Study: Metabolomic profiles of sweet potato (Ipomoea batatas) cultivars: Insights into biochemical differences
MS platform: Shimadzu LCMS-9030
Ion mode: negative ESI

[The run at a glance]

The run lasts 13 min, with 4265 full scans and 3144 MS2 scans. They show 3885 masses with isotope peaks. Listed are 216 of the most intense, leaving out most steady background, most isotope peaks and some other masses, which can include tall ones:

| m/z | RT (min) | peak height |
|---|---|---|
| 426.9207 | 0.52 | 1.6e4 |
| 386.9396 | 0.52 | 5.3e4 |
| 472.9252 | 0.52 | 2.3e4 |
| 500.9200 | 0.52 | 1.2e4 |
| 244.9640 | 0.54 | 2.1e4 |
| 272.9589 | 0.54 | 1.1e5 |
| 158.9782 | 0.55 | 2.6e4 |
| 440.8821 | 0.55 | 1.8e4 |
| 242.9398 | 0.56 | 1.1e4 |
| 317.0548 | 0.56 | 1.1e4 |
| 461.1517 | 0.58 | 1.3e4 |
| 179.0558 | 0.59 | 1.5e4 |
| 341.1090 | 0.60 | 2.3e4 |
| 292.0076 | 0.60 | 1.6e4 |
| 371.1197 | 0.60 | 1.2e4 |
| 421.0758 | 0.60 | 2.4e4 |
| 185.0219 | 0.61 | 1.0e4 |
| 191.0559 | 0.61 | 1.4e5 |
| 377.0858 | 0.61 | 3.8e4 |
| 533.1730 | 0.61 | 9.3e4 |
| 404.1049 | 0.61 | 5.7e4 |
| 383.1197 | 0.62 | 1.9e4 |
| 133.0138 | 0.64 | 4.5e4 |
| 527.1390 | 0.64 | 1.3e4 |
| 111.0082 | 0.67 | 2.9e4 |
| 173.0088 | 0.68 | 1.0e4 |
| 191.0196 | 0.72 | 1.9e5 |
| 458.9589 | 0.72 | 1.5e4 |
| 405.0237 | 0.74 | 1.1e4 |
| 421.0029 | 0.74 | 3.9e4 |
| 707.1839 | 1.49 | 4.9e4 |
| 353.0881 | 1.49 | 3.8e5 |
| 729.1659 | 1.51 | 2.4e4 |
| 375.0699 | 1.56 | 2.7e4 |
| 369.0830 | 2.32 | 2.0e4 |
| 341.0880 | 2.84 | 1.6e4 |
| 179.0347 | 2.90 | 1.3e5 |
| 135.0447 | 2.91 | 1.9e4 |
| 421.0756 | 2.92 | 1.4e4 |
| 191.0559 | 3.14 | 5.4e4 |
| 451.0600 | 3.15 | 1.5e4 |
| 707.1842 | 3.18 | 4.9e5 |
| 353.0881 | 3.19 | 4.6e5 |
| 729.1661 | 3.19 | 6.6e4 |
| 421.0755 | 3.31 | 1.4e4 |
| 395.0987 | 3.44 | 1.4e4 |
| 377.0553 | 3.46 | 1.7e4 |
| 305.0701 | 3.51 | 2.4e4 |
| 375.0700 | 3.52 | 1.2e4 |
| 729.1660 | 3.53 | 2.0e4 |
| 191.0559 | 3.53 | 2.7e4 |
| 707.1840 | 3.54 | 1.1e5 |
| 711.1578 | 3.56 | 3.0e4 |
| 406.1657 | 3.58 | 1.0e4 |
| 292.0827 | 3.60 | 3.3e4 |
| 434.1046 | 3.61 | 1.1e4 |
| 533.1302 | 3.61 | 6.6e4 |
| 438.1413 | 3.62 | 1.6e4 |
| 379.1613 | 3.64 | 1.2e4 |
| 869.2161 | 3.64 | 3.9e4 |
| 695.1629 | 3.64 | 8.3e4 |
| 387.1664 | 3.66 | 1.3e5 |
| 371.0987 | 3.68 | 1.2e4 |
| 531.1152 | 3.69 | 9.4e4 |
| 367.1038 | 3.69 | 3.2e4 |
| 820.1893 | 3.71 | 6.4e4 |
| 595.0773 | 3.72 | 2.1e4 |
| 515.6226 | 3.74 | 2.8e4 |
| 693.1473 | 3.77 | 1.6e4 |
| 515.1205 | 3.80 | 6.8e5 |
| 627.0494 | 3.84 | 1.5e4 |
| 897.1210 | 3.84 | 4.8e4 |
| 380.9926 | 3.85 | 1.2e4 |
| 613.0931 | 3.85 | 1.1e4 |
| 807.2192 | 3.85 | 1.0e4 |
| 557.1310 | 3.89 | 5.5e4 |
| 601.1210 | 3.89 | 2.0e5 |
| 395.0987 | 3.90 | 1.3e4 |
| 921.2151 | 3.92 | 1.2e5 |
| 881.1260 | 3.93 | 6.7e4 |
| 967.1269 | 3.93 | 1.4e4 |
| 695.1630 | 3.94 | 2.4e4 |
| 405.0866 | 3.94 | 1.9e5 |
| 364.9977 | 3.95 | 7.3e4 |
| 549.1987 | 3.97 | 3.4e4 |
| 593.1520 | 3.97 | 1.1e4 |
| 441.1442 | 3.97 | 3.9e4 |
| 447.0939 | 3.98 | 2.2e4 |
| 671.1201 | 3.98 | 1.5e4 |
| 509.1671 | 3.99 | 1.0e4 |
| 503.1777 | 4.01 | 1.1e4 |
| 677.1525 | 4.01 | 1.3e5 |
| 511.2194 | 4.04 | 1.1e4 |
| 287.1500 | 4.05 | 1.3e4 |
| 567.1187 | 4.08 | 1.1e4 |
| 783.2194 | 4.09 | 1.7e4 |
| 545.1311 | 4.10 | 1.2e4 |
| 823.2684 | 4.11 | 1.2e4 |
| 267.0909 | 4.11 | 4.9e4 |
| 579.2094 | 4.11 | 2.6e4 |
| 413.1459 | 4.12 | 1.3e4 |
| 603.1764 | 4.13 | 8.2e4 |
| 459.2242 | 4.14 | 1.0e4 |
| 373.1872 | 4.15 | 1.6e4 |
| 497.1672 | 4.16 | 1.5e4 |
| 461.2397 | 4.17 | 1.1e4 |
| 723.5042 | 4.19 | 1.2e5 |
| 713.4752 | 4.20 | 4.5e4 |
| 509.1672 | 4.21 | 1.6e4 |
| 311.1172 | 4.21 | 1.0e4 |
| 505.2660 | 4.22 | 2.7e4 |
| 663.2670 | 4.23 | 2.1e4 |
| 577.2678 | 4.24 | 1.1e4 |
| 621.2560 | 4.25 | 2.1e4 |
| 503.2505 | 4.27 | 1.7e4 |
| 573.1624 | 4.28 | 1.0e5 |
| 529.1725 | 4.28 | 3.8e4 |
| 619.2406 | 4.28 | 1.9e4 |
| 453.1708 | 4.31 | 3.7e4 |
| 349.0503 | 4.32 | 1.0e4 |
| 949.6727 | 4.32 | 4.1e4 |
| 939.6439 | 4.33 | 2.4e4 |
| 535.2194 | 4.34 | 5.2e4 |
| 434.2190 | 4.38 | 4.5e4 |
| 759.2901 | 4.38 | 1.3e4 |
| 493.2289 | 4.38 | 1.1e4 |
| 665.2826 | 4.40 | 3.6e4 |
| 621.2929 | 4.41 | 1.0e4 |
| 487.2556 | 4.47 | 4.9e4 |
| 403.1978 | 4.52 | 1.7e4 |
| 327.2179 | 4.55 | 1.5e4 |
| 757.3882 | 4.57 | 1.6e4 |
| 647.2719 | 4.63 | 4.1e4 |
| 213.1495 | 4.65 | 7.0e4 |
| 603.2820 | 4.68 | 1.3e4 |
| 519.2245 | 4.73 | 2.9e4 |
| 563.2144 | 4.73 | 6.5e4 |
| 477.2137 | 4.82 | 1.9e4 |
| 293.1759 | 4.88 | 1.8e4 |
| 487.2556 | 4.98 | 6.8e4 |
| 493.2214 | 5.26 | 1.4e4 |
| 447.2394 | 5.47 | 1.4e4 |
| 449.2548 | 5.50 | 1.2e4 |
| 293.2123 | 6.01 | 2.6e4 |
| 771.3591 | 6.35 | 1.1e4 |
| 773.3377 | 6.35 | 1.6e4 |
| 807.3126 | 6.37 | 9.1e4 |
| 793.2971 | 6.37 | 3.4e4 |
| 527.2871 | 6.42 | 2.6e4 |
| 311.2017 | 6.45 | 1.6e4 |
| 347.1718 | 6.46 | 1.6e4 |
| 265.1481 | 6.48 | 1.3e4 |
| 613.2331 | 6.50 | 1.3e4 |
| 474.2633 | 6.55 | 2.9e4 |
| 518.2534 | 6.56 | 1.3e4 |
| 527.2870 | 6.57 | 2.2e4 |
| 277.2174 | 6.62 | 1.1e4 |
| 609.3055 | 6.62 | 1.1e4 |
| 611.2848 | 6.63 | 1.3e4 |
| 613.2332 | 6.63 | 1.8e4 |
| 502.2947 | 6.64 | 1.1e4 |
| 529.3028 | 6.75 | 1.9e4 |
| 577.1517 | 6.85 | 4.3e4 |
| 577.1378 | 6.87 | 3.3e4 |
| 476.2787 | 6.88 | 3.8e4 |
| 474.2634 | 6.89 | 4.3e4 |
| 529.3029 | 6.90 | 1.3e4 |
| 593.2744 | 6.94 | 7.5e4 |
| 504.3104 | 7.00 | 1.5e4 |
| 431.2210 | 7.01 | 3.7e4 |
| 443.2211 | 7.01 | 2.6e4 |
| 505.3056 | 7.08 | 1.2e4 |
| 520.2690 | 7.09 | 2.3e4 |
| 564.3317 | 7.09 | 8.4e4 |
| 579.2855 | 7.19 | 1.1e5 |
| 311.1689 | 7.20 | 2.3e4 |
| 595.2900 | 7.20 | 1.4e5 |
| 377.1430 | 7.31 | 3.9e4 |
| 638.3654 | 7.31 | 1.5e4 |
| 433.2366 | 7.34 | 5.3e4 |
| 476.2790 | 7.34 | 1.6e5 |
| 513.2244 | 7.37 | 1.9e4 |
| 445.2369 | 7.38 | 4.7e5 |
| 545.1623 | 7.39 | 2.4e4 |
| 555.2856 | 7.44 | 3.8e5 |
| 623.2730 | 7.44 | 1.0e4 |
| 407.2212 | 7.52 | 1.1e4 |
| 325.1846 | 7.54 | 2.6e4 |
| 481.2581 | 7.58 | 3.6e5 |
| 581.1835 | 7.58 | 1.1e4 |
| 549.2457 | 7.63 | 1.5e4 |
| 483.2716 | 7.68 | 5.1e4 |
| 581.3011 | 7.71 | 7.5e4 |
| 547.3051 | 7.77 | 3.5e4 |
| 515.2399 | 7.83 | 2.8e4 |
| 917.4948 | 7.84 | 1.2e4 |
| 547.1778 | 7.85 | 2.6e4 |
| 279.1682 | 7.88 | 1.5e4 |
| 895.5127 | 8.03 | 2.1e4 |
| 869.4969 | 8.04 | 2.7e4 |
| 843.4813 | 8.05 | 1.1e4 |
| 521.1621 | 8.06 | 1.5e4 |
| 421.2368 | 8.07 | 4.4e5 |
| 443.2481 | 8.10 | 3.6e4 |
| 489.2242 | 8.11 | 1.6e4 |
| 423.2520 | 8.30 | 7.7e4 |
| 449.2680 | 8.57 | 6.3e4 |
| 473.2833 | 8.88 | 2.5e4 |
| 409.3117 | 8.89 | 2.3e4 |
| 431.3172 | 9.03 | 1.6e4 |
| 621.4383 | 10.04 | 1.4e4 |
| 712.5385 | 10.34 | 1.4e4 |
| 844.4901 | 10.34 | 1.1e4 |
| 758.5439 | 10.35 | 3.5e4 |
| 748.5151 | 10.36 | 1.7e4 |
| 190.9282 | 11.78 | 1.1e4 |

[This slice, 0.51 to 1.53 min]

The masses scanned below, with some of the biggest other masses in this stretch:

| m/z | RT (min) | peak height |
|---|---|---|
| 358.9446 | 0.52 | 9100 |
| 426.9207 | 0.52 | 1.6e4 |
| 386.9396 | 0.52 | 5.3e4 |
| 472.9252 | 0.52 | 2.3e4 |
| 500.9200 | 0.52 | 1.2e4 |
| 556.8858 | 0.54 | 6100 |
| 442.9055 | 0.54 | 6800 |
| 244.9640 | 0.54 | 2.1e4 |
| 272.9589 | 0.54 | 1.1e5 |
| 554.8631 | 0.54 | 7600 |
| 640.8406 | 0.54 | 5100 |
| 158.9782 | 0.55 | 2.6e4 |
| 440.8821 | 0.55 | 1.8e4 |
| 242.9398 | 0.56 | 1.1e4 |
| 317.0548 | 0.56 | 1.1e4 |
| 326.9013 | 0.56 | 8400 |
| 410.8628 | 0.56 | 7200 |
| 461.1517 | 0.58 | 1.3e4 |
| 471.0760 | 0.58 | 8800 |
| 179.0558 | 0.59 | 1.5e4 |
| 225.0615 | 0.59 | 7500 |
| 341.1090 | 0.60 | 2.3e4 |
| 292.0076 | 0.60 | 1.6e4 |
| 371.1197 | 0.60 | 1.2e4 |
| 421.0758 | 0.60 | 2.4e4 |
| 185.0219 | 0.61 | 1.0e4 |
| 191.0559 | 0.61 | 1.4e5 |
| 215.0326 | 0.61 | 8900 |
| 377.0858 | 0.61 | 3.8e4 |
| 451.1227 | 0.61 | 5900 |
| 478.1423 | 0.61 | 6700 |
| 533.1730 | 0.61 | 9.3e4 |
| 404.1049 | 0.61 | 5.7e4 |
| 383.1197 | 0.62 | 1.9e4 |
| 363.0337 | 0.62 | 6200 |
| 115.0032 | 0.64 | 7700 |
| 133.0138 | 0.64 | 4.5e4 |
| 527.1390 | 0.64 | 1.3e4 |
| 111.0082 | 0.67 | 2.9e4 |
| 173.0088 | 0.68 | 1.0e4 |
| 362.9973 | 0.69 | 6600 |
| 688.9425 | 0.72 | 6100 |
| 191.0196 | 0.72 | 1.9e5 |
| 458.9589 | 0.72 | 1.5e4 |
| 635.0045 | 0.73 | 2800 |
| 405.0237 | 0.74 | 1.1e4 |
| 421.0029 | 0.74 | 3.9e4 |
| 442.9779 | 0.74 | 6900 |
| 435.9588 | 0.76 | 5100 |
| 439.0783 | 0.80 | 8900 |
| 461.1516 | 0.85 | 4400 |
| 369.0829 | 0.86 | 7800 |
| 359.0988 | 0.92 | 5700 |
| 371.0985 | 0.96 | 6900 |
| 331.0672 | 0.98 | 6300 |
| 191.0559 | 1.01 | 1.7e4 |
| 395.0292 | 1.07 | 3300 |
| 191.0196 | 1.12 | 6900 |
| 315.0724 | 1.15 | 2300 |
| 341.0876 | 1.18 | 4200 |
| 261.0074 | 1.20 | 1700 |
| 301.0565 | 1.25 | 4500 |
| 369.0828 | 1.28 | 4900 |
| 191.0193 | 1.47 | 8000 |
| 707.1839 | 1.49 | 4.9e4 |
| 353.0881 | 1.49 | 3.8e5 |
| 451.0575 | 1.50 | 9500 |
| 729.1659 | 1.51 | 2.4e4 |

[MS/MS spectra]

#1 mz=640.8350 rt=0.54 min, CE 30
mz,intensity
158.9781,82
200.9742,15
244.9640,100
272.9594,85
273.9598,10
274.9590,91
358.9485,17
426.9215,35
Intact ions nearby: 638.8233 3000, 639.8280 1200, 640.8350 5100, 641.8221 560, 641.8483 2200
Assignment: Likely inorganic or metal-containing ion. (p = 0.80)

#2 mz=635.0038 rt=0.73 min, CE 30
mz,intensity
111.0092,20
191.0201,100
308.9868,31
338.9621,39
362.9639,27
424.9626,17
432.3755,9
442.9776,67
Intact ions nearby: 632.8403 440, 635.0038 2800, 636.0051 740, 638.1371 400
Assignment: Likely inorganic or metal-containing ion. (p = 0.80)

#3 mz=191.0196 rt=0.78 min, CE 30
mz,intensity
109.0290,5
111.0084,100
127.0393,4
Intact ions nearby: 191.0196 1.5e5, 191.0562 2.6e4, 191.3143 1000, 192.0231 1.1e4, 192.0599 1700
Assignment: Composition C6H7O7-; not identified further. (p = 0.99).
Fragment ions: 111.0084: C5H3O3- loss of CH4O4

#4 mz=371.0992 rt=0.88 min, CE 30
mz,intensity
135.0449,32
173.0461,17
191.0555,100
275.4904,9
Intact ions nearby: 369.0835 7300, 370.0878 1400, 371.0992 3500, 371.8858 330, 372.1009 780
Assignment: Ion C16H19O10-, likely [M-H]- of C16H20O10; structure open. (p = 0.94).
Chance of each structure for C16H20O10 [M-H]-: O=C(CC(O)c1ccc(O)c(O)c1)OC1CC(O)(C(=O)O)CC(O)C1O: 0.25; O=C(O)C(Cc1ccc(O)c(O)c1)OC1CC(O)(C(=O)O)CC(O)C1O: 0.03; other: 0.72
Fragment ions: 191.0555: C7H11O6- loss of C9H8O4; 173.0461: C7H9O5- loss of C9H10O5; 135.0449: C8H7O2-

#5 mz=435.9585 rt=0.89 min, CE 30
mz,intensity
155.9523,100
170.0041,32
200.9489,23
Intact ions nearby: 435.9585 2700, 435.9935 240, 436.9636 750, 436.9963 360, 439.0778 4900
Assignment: Likely inorganic or metal-containing ion. (p = 0.80)

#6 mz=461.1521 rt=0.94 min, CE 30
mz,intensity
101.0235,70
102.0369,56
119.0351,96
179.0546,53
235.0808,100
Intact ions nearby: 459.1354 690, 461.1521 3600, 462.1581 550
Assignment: Best ion formula, uncertain: C16H29O15-.

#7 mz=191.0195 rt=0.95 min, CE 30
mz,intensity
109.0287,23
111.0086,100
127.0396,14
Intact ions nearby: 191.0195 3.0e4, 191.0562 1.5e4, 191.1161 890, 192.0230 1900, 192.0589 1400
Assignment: [M-H]- of C6H8O7; a weak lead is Citric acid, O=C(O)CC(O)(CC(=O)O)C(=O)O or something close to it. (p = 0.52).
Chance of each structure for C6H8O7 [M-H]-: Citric acid, O=C(O)CC(O)(CC(=O)O)C(=O)O: 0.48; Glucaro-1,4-lactone, O=C1OC(C(O)C(=O)O)C(O)C1O: 0.07; other: 0.45
Fragment ions: 111.0086: C5H3O3- loss of CH4O4

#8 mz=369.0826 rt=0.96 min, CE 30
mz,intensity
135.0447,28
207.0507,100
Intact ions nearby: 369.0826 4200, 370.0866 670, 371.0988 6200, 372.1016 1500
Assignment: Ion C16H17O10-, likely [M-H]- of C16H18O10; structure open. (p = 0.83).
Chance of each structure for C16H18O10 [M-H]-: O=C(C=Cc1ccc(O)c(O)c1)OC1CC(O)(C(=O)O)C(O)C(O)C1O: 0.21; O=C(C=Cc1ccc(O)c(O)c1)OC1C(O)C(O)CC(O)(C(=O)O)C1O (in silico): 0.09; other: 0.70
Fragment ions: 207.0507: C7H11O7- loss of C9H6O3; 135.0447: C8H7O2-

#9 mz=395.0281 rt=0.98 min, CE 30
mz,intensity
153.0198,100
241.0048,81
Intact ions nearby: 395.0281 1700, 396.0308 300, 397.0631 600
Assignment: Composition C13H15O12S-; not identified further. (p = 0.99).
Fragment ions: 153.0198: C7H5O4-

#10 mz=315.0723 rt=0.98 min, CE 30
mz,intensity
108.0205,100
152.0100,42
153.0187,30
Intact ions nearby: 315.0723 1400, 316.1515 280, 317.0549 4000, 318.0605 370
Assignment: [M-H]- of C13H16O9; a weak lead is 2,3-dihydroxybenzoic acid 3-O-glucoside, O=C(O)c1cccc(OC2OC(CO)C(O)C(O)C2O)c1O or something close to it. (p = 0.50). Class: Organooxygen compounds. A better scan would help confirm this.
Chance of each structure for C13H16O9 [M-H]-: 2,3-dihydroxybenzoic acid 3-O-glucoside, O=C(O)c1cccc(OC2OC(CO)C(O)C(O)C2O)c1O: 0.17; Protocatechuic acid 3-glucoside, O=C(O)c1ccc(O)c(OC2OC(CO)C(O)C(O)C2O)c1: 0.08; Protocatechuic acid 4-O-beta-glucoside, O=C(O)c1ccc(OC2OC(CO)C(O)C(O)C2O)c(O)c1: 0.05; other: 0.70
Fragment ions: 153.0187: C7H5O4- loss of C6H10O5; 108.0205: C6H4O2-•

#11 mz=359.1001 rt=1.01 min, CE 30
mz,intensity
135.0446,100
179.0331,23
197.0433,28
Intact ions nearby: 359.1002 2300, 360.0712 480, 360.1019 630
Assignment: Ion C15H19O10-, likely [M-H]- of C15H20O10; structure open. A better scan would help confirm this. (p = 0.77).
Chance of each structure for C15H20O10 [M-H]-: O=C(O)C(O)Cc1ccc(OC2OC(CO)C(O)C(O)C2O)c(O)c1: 0.35; O=C(O)C(O)Cc1ccc(O)c(OC2OC(CO)C(O)C(O)C2O)c1 (in silico): 0.04; other: 0.61
Fragment ions: 135.0446: C8H7O2-

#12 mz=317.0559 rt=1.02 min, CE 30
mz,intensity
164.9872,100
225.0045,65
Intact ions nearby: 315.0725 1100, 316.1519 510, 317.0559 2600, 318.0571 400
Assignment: Best ion formula, uncertain: C9H17O10S-. A better scan would help confirm this.

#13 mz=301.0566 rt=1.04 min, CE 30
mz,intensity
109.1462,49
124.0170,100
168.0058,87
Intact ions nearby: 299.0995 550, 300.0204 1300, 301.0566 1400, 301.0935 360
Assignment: Best ion formula, uncertain: C12H13O9-. (p = 0.71).
Fragment ions: 168.0058: C7H4O5-•; 124.0170: C6H4O3-•

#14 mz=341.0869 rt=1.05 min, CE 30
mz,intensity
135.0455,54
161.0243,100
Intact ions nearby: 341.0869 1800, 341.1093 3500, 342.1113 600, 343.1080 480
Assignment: Ion C15H17O9-, likely [M-H]- of C15H18O9; structure open. (p = 0.86) The spectrum may be mixed.
Chance of each structure for C15H18O9 [M-H]-: Caffeic acid hexoside, O=C(C=Cc1ccc(O)c(O)c1)OC1OC(CO)C(O)C(O)C1O: 0.11; O=CC(OC(=O)C=Cc1ccc(O)c(O)c1)C(O)C(O)C(O)CO: 0.04; other: 0.85
Fragment ions: 161.0243: C9H5O3- loss of C6H12O6; 135.0455: C8H7O2-

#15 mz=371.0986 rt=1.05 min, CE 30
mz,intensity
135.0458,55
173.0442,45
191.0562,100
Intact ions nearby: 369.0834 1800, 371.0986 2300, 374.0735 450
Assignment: Ion C16H19O10-, likely [M-H]- of C16H20O10; structure open. A better scan would help confirm this. (p = 0.72).
Chance of each structure for C16H20O10 [M-H]-: O=C(CC(O)c1ccc(O)c(O)c1)OC1CC(O)(C(=O)O)CC(O)C1O: 0.12; O=C(CC(O)c1ccc(O)c(O)c1)OC1C(O)CC(O)(C(=O)O)CC1O: 0.05; O=C(O)C(Cc1ccc(O)c(O)c1)OC1CC(O)(C(=O)O)CC(O)C1O: 0.04; other: 0.79
Fragment ions: 191.0562: C7H11O6- loss of C9H8O4; 135.0458: C8H7O2-

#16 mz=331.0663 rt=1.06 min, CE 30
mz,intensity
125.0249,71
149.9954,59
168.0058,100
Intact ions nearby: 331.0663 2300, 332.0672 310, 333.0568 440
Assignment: Ion C13H15O10-, likely [M-H]- of C13H16O10; structure open. (p = 0.96).
Fragment ions: 168.0058: C7H4O5-•; 125.0249: C6H5O3-

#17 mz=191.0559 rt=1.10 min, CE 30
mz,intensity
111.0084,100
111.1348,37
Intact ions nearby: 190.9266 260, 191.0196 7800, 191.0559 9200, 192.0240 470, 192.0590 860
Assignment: Composition C7H11O6-; not identified further. A better scan would help confirm this. (p = 0.95).
Fragment ions: 111.0084: C5H3O3-

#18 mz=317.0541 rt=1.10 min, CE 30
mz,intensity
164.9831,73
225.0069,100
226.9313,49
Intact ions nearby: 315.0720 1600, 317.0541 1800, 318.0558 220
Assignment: Best ion formula, uncertain: C9H17O10S-. A better scan would help confirm this. Some main peaks are unassigned, so the spectrum may be mixed.

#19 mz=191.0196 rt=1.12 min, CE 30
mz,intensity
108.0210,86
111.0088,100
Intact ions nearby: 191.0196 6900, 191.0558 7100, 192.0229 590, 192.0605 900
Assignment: Ion C6H7O7-, likely [M-H]- of C6H8O7; structure open. A better scan would help confirm this. (p = 0.75) The spectrum may be mixed.
Chance of each structure for C6H8O7 [M-H]-: Citric acid, O=C(O)CC(O)(CC(=O)O)C(=O)O: 0.38; Glucaro-1,4-lactone, O=C1OC(C(O)C(=O)O)C(O)C1O: 0.12; 4,5-dehydro-glucuronic acid, O=C(O)C1=C(O)C(O)C(O)C(O)O1: 0.04; other: 0.46
Fragment ions: 111.0088: C5H3O3- loss of CH4O4

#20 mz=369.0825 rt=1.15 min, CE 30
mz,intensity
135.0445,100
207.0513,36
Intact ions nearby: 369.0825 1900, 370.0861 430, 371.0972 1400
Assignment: Ion C16H17O10-, likely [M-H]- of C16H18O10; structure open. (p = 0.81).
Chance of each structure for C16H18O10 [M-H]-: O=C(C=Cc1ccc(O)c(O)c1)OC1CC(O)(C(=O)O)C(O)C(O)C1O: 0.21; O=C(C=Cc1ccc(O)c(O)c1)OC1C(O)C(O)CC(O)(C(=O)O)C1O (in silico): 0.09; other: 0.70
Fragment ions: 207.0513: C7H11O7- loss of C9H6O3; 135.0445: C8H7O2-

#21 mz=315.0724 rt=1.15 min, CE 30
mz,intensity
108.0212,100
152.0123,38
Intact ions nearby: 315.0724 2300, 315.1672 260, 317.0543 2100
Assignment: Likely gentisic acid 5-O-beta-glucoside, O=C(O)c1cc(OC2OC(CO)C(O)C(O)C2O)ccc1O or a close isomer (C13H16O9, [M-H]-). (p = 0.72).
Chance of each structure for C13H16O9 [M-H]-: gentisic acid 5-O-beta-glucoside, O=C(O)c1cc(OC2OC(CO)C(O)C(O)C2O)ccc1O: 0.18; 2,5-dihydroxybenzoic acid 2-O-glucoside, O=C(O)c1cc(O)ccc1OC1OC(CO)C(O)C(O)C1O: 0.04; other: 0.78
Fragment ions: 108.0212: C6H4O2-•

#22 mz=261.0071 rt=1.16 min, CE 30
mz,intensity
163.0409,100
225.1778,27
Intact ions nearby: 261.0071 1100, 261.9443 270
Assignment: Best ion formula, uncertain: C9H9O7S-. A better scan would help confirm this.

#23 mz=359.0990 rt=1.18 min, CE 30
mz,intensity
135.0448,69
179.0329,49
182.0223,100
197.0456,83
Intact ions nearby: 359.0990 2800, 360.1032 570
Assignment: [M-H]- of C15H20O10; a weak lead is O=C(O)C(O)Cc1ccc(OC2OC(CO)C(O)C(O)C2O)c(O)c1 or something close to it. (p = 0.51).
Fragment ions: 197.0456: C9H9O5- loss of C6H10O5; 182.0223: C8H6O5-•; 135.0448: C8H7O2-

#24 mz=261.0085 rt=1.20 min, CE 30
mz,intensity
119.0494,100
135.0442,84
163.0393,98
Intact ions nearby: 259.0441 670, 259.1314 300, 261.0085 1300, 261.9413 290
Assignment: Best ion formula, uncertain: C9H9O7S-. A better scan would help confirm this. (p = 0.77).
Chance of each structure for C9H10O7S [M-H]-: Dihydro caffeic acid 3-O-sulfate, O=C(O)CCc1ccc(O)c(OS(=O)(=O)O)c1: 0.09; Tichocarpol A, O=C(O)C(Cc1ccc(O)cc1)OS(=O)(=O)O: 0.03; other: 0.88
Fragment ions: 163.0393: C9H7O3- loss of H2O4S; 135.0442: C8H7O2- loss of CH2O5S; 119.0494: C8H7O- loss of CH2O6S

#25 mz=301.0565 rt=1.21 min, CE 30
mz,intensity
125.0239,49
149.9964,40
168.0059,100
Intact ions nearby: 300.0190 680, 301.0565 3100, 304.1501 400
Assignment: Ion C12H13O9-, likely [M-H]- of C12H14O9; structure open. (p = 0.98).
Fragment ions: 168.0059: C7H4O5-•; 125.0239: C6H5O3- loss of C6H8O6

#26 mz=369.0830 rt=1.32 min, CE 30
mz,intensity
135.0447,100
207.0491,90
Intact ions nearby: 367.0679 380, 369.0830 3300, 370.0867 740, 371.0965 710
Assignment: Ion C16H17O10-, likely [M-H]- of C16H18O10; structure open. (p = 0.83).
Chance of each structure for C16H18O10 [M-H]-: O=C(C=Cc1ccc(O)c(O)c1)OC1CC(O)(C(=O)O)C(O)C(O)C1O: 0.21; O=C(C=Cc1ccc(O)c(O)c1)OC1C(O)C(O)CC(O)(C(=O)O)C1O (in silico): 0.09; other: 0.70
Fragment ions: 135.0447: C8H7O2-

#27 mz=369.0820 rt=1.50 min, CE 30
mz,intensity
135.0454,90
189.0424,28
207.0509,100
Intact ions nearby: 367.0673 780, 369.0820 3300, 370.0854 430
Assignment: Ion C16H17O10-, likely [M-H]- of C16H18O10; structure open. A better scan would help confirm this. (p = 0.92).
Chance of each structure for C16H18O10 [M-H]-: O=C(C=Cc1ccc(O)c(O)c1)OC1CC(O)(C(=O)O)C(O)C(O)C1O: 0.18; O=C(C=Cc1ccc(O)c(O)c1)OC1C(O)C(O)CC(O)(C(=O)O)C1O (in silico): 0.04; other: 0.78
Fragment ions: 207.0509: C7H11O7- loss of C9H6O3; 135.0454: C8H7O2-

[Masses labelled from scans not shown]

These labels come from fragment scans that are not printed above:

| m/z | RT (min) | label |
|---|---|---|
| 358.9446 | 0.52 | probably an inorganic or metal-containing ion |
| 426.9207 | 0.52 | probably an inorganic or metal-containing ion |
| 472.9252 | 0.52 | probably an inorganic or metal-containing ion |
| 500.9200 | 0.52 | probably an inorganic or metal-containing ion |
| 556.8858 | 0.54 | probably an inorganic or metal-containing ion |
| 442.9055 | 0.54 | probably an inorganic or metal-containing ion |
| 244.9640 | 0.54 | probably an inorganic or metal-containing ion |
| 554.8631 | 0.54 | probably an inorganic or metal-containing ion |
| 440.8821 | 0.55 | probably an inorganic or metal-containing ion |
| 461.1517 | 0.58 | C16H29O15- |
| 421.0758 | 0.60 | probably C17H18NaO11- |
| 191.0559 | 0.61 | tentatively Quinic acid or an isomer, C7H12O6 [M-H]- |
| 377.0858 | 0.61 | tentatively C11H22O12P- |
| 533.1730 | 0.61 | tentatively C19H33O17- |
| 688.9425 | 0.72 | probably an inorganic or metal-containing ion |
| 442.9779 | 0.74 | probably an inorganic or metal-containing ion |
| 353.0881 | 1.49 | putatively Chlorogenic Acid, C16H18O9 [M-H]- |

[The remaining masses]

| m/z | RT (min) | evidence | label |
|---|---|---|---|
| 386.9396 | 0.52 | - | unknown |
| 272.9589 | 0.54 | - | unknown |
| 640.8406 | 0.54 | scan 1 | probably an inorganic or metal-containing ion |
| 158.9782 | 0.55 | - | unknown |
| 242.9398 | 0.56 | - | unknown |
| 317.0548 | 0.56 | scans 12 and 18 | tentatively C9H17O10S- |
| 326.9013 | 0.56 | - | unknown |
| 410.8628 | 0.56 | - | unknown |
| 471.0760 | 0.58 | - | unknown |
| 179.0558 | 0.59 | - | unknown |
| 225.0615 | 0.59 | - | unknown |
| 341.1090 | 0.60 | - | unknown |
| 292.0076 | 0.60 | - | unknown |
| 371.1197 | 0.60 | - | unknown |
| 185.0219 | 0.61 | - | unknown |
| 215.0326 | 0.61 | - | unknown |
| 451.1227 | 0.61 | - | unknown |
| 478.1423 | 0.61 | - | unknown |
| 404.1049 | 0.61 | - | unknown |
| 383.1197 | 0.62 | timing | probably [2M-H]- of the molecule that gives 191.0559 (tentatively Quinic acid or an isomer) |
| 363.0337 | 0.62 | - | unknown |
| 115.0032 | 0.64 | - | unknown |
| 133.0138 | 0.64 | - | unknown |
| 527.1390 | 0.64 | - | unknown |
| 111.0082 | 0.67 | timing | probably an in-source fragment of the molecule that gives 191.0196 (tentatively Citric acid or an isomer) |
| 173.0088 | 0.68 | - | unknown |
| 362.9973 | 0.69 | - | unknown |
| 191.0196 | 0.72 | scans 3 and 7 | tentatively Citric acid or an isomer, C6H8O7 [M-H]- |
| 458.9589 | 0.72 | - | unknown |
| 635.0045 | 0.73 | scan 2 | probably an inorganic or metal-containing ion |
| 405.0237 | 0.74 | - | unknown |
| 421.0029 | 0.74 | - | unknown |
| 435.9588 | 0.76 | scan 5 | probably an inorganic or metal-containing ion |
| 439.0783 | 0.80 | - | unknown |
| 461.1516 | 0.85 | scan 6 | tentatively C16H29O15- |
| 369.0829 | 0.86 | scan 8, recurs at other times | probably C16H18O10 [M-H]- (perhaps background, or a peak's tail) |
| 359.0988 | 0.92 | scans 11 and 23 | tentatively O=C(O)C(O)Cc1ccc(OC2OC(CO)C(O)C(O)C2O)c(O)c1 or an isomer, C15H20O10 [M-H]- |
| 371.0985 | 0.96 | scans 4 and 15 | probably C16H20O10 [M-H]- |
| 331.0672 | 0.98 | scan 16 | probably C13H16O10 [M-H]- |
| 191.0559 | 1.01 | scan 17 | probably C7H11O6- |
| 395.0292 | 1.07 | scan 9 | C13H15O12S- |
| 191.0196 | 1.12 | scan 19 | probably C6H8O7 [M-H]- (the spectrum may be mixed) |
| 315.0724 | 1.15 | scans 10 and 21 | likely gentisic acid 5-O-beta-glucoside or an isomer, C13H16O9 [M-H]- |
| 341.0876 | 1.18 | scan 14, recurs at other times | probably C15H18O9 [M-H]- (the spectrum may be mixed) (perhaps background, or a peak's tail) |
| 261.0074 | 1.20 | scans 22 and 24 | tentatively C9H9O7S- |
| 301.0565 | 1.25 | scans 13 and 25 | probably C12H14O9 [M-H]- |
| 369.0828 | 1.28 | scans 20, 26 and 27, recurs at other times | probably C16H18O10 [M-H]- (perhaps background, or a peak's tail) |
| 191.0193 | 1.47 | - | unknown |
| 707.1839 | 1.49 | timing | probably [2M-H]- of the molecule that gives 353.0881 (putatively Chlorogenic Acid) |
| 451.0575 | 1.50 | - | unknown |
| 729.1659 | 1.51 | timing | probably [2M+Na-2H]- of the molecule that gives 353.0881 (putatively Chlorogenic Acid) |

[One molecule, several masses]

- At 0.61 min, 2 masses probably come from one molecule, tentatively Quinic acid or an isomer (C7H12O6): 191.0559 [M-H]- and 383.1197 [2M-H]-.
- At 0.72 min, 2 masses probably come from one molecule, tentatively Citric acid or an isomer (C6H8O7): 191.0196 [M-H]- and 111.0082 fragment.
- At 1.49 min, 3 masses probably come from one molecule, putatively Chlorogenic Acid (C16H18O9): 353.0881 [M-H]-, 707.1839 [2M-H]- and 729.1659 [2M+Na-2H]-.